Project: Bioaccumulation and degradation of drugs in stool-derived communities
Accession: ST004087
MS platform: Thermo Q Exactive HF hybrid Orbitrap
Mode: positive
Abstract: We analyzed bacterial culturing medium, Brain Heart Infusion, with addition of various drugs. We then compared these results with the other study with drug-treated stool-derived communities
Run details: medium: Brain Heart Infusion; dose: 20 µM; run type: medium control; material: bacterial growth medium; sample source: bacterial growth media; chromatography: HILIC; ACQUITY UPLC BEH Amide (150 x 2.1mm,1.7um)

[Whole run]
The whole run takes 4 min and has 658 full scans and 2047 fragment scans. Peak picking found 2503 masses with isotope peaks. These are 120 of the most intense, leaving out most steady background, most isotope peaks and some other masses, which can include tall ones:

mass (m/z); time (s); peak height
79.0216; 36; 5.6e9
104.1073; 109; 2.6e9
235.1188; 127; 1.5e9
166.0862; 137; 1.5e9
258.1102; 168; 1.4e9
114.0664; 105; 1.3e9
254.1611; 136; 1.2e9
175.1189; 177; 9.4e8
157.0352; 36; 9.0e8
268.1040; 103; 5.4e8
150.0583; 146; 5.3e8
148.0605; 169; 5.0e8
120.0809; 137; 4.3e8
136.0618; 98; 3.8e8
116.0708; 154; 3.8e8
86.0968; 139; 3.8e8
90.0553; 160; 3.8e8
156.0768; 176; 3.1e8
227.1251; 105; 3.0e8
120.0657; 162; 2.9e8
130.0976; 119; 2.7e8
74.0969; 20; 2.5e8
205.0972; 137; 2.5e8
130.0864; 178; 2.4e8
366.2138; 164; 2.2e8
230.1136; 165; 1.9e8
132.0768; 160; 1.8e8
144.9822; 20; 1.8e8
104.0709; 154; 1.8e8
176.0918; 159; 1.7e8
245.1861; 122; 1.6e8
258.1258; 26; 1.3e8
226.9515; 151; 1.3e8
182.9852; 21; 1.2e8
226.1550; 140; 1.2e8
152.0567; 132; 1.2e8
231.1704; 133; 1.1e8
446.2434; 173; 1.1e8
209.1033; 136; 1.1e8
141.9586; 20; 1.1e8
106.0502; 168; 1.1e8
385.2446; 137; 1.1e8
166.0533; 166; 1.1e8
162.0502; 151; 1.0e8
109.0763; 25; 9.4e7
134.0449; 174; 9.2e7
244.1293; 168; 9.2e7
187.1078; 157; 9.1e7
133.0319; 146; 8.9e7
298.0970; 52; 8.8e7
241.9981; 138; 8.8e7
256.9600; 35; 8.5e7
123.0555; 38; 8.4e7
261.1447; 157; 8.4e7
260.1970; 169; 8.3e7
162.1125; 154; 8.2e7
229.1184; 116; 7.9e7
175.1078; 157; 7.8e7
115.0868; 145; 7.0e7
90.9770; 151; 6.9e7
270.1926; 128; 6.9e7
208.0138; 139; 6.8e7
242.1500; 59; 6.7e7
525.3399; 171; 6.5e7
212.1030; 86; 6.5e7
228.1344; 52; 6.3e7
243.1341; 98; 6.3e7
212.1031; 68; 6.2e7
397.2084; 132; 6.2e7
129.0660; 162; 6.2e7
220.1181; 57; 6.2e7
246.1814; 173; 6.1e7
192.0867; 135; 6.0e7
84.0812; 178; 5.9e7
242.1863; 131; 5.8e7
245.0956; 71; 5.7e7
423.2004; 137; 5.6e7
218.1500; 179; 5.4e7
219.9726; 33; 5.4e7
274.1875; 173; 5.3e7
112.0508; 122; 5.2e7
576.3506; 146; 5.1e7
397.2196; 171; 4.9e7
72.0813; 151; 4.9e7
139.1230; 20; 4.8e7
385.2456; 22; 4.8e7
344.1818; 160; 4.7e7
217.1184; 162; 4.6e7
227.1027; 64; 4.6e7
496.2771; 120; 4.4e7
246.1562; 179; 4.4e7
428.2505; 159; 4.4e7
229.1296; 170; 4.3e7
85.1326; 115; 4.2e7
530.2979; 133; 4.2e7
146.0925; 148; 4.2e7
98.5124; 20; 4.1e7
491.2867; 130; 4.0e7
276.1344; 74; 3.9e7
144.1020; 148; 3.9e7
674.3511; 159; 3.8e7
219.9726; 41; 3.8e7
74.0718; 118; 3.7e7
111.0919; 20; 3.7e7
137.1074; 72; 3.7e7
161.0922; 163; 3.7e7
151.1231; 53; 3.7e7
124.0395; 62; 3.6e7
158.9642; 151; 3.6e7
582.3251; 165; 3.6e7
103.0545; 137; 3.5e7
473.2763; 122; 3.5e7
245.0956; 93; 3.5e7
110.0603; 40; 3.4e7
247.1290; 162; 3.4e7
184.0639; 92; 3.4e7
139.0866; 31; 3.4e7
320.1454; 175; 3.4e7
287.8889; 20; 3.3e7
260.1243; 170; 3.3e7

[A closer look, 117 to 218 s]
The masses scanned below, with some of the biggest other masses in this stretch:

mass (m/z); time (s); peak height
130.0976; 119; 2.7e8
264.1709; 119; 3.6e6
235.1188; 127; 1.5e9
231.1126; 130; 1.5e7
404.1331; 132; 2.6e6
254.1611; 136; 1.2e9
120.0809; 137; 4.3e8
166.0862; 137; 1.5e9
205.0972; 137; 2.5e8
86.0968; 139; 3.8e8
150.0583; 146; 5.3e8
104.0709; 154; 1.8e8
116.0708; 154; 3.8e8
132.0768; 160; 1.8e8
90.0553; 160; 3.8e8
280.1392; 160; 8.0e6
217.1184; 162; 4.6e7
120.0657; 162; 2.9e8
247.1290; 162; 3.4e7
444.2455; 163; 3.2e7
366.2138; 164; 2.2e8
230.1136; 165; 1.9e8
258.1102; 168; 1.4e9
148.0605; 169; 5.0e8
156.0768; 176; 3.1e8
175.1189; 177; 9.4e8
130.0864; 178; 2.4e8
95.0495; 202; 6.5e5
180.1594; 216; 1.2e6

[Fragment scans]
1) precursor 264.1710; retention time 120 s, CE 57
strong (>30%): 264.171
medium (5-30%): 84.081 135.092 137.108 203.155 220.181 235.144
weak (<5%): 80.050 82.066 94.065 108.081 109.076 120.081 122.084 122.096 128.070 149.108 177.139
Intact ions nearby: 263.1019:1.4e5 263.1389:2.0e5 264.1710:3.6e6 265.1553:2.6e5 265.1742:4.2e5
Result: Likely formula C14H21N3O2 ([M+H]+, ion C14H22N3O2+). Confidence 0.77.
Assigned peaks:
  264.171 C14H22N3O2+ (precursor)
  235.144 C13H19N2O2+
  220.181 C13H22N3+
  203.155 C13H19N2+
  177.139 C11H17N2+
  149.108 C9H13N2+
  137.108 C8H13N2+
  135.092 C8H11N2+
  128.070 C6H10NO2+
  122.096 C8H12N+
  120.081 C8H10N+
  109.076 C6H9N2+
  108.081 C7H10N+
  94.065 C6H8N+
  84.081 C5H10N+
  82.066 C5H8N+
  80.050 C5H6N+

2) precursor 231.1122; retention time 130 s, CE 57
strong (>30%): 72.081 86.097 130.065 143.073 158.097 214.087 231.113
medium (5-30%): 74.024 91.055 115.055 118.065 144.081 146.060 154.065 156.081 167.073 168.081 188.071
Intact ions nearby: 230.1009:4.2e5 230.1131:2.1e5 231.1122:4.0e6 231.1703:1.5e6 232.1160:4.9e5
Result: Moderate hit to Tetrahydroharman-3-carboxylic acid, CC1NC(C(=O)O)Cc2c1[nH]c1ccccc21; C13H14N2O2 as [M+H]+. The formula is firmer than the structure. Belongs to Alkaloids and derivatives / Harmala alkaloids.
Assigned peaks:
  231.113 C13H15N2O2+ (precursor)
  214.087 C13H12NO2+
  188.071 C11H10NO2+
  168.081 C12H10N+
  158.097 C11H12N+
  156.081 C11H10N+
  154.065 C11H8N+
  146.060 C9H8NO+
  144.081 C10H10N+
  143.073 C10H9N+•
  130.065 C9H8N+
  118.065 C8H8N+
  115.055 C9H7+
  74.024 C2H4NO2+

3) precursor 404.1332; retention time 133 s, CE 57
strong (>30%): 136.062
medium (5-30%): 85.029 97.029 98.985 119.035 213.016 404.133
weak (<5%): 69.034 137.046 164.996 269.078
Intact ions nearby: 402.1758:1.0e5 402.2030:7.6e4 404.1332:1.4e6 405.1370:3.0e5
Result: Likely formula C14H22N5O7P ([M+H]+, ion C14H23N5O7P+). Confidence 0.98. Class: Purine nucleotides.
Chance of each structure for C14H22N5O7P [M+H]+:
  B-Factor, CCCCOP(=O)(O)OC1C(CO)OC(n2cnc3c(N)ncnc32)C1O: 0.27
  CCCCOC1C(OP(=O)(O)O)C(CO)OC1n1cnc2c(N)ncnc21 (in silico): 0.04
  CCCCOP(=O)(O)OC1C(O)C(CO)OC1n1cnc2c(N)ncnc21 (in silico): 0.03
  none of these: 0.66
Assigned peaks:
  404.133 C14H23N5O7P+ (precursor)
  136.062 C5H6N5+
  119.035 C5H3N4+
  98.985 H4O4P+
  97.029 C5H5O2+
  85.029 C4H5O2+

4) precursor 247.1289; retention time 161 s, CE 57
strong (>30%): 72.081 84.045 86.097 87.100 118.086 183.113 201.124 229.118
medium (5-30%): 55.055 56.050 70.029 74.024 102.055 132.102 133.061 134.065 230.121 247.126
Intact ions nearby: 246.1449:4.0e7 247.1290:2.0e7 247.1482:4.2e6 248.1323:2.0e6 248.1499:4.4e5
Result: Ion formula C10H19N2O5+; adduct and structure open. Confidence 1.00. Class: Carboxylic acids and derivatives.
Assigned peaks:
  229.118 C10H17N2O4+
  201.124 C9H17N2O3+
  183.113 C9H15N2O2+
  133.061 C4H9N2O3+
  132.102 C6H14NO2+
  118.086 C5H12NO2+
  102.055 C4H8NO2+
  86.097 C5H12N+
  84.045 C4H6NO+
  74.024 C2H4NO2+
  72.081 C4H10N+
  70.029 C3H4NO+
  56.050 C3H6N+
  55.055 C4H7+

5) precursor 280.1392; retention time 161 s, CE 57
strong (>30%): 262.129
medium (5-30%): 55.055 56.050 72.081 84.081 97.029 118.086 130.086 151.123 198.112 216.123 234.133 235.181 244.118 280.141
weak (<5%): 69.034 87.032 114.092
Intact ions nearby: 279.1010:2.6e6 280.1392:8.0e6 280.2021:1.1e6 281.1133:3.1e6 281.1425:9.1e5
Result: Likely formula C11H21NO7 ([M+H]+, ion C11H22NO7+). Confidence 0.99. Class: Carboxylic acids and derivatives.
Chance of each structure for C11H21NO7 [M+H]+:
  N-(1-Deoxy-1-fructosyl)valine, CC(C)C(NCC1(O)OC(CO)C(O)C1O)C(=O)O: 0.08
  N-(1-deoxy-fructopyranos-1-yl)-valine betaine, CC(C)C(NCC1(O)OCC(O)C(O)C1O)C(=O)O: 0.05
  CC(C)C(NCC(=O)C(O)C(O)C(O)CO)C(=O)O: 0.03
  none of these: 0.84
Assigned peaks:
  280.141 C11H22NO7+ (precursor)
  262.129 C11H20NO6+
  244.118 C11H18NO5+
  216.123 C10H18NO4+
  198.112 C10H16NO3+
  130.086 C6H12NO2+
  118.086 C5H12NO2+
  114.092 C6H12NO+
  97.029 C5H5O2+
  84.081 C5H10N+
  72.081 C4H10N+
  69.034 C4H5O+
  56.050 C3H6N+
  55.055 C4H7+

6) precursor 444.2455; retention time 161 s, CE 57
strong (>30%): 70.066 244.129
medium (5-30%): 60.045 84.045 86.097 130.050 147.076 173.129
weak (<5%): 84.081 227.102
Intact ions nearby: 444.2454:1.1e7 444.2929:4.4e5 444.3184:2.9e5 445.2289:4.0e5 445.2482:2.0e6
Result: Likely formula C19H33N5O7 ([M+H]+, ion C19H34N5O7+). Confidence 0.96.
Assigned peaks:
  244.129 C10H18N3O4+
  173.129 C8H17N2O2+
  147.076 C5H11N2O3+
  130.050 C5H8NO3+
  86.097 C5H12N+
  84.045 C4H6NO+
  70.066 C4H8N+
  60.045 C2H6NO+

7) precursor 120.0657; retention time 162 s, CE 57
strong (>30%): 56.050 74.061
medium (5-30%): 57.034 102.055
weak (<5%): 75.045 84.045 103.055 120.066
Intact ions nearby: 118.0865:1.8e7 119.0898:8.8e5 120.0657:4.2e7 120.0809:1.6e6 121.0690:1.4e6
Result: Likely formula C4H9NO3 ([M+H]+, ion C4H10NO3+). Confidence 1.00. Class: Carboxylic acids and derivatives.
Chance of each structure for C4H9NO3 [M+H]+:
  threonine, CC(O)C(N)C(=O)O: 0.16
  none of these: 0.84
Assigned peaks:
  120.066 C4H10NO3+ (precursor)
  102.055 C4H8NO2+
  84.045 C4H6NO+
  74.061 C3H8NO+
  57.034 C3H5O+
  56.050 C3H6N+

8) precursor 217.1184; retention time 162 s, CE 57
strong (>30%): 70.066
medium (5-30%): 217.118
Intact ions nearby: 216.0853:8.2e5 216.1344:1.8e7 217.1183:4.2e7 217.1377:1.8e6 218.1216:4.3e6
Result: Ion formula C9H17N2O4+; adduct and structure open. Confidence 1.00. Class: Carboxylic acids and derivatives.
Chance of each structure for C9H16N2O4 [M+H]+:
  2,5-Bis(acetylamino)pentanoic acid, CC(=O)NCCCC(NC(C)=O)C(=O)O: 0.32
  none of these: 0.68
Assigned peaks:
  217.118 C9H17N2O4+ (precursor)
  70.066 C4H8N+

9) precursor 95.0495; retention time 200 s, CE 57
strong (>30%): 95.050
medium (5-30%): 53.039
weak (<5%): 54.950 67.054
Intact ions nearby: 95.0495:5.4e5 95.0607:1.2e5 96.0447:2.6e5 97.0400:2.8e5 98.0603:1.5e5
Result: Ion formula C6H7O+; adduct and structure open. May be an in-source fragment. Confidence 0.98.
Assigned peaks:
  95.050 C6H7O+ (precursor)
  67.054 C5H7+
  53.039 C4H5+

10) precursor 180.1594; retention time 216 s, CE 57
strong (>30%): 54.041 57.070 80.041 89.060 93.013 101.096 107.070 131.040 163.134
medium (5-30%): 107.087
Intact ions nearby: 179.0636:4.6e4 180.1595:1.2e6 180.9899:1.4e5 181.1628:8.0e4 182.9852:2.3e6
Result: Ion formula C8H22NO3+; adduct and structure open. Confidence 0.98.
Assigned peaks:
  163.134 C8H19O3+
  107.070 C4H11O3+
  101.096 C6H13O+
  89.060 C4H9O2+
  57.070 C4H9+

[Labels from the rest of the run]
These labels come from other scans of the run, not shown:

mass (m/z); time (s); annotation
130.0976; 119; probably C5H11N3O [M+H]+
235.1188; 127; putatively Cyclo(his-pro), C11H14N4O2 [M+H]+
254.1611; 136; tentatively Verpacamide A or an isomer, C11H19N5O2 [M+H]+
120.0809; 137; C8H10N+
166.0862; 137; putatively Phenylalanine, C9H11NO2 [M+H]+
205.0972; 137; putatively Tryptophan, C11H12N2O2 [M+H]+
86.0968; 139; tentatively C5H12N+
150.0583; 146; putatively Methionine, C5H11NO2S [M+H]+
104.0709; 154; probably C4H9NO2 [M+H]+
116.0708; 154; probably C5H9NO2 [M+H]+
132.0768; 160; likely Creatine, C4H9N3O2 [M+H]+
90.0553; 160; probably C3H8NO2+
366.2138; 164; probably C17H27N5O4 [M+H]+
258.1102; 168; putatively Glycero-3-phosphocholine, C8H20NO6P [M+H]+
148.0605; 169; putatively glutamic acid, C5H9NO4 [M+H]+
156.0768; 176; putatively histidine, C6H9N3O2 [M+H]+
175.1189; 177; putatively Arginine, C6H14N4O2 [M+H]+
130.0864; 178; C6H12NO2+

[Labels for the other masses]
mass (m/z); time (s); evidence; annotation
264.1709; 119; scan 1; probably C14H21N3O2 [M+H]+
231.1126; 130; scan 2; tentatively Tetrahydroharman-3-carboxylic acid or an isomer, C13H14N2O2 [M+H]+
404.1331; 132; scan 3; probably C14H22N5O7P [M+H]+
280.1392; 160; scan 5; probably C11H21NO7 [M+H]+
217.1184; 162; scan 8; C9H17N2O4+
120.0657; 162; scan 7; probably C4H9NO3 [M+H]+
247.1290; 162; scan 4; C10H19N2O5+
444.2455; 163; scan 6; probably C19H33N5O7 [M+H]+
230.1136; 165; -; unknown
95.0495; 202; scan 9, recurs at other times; C6H7O+ (perhaps background, or a peak's tail)
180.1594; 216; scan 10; C8H22NO3+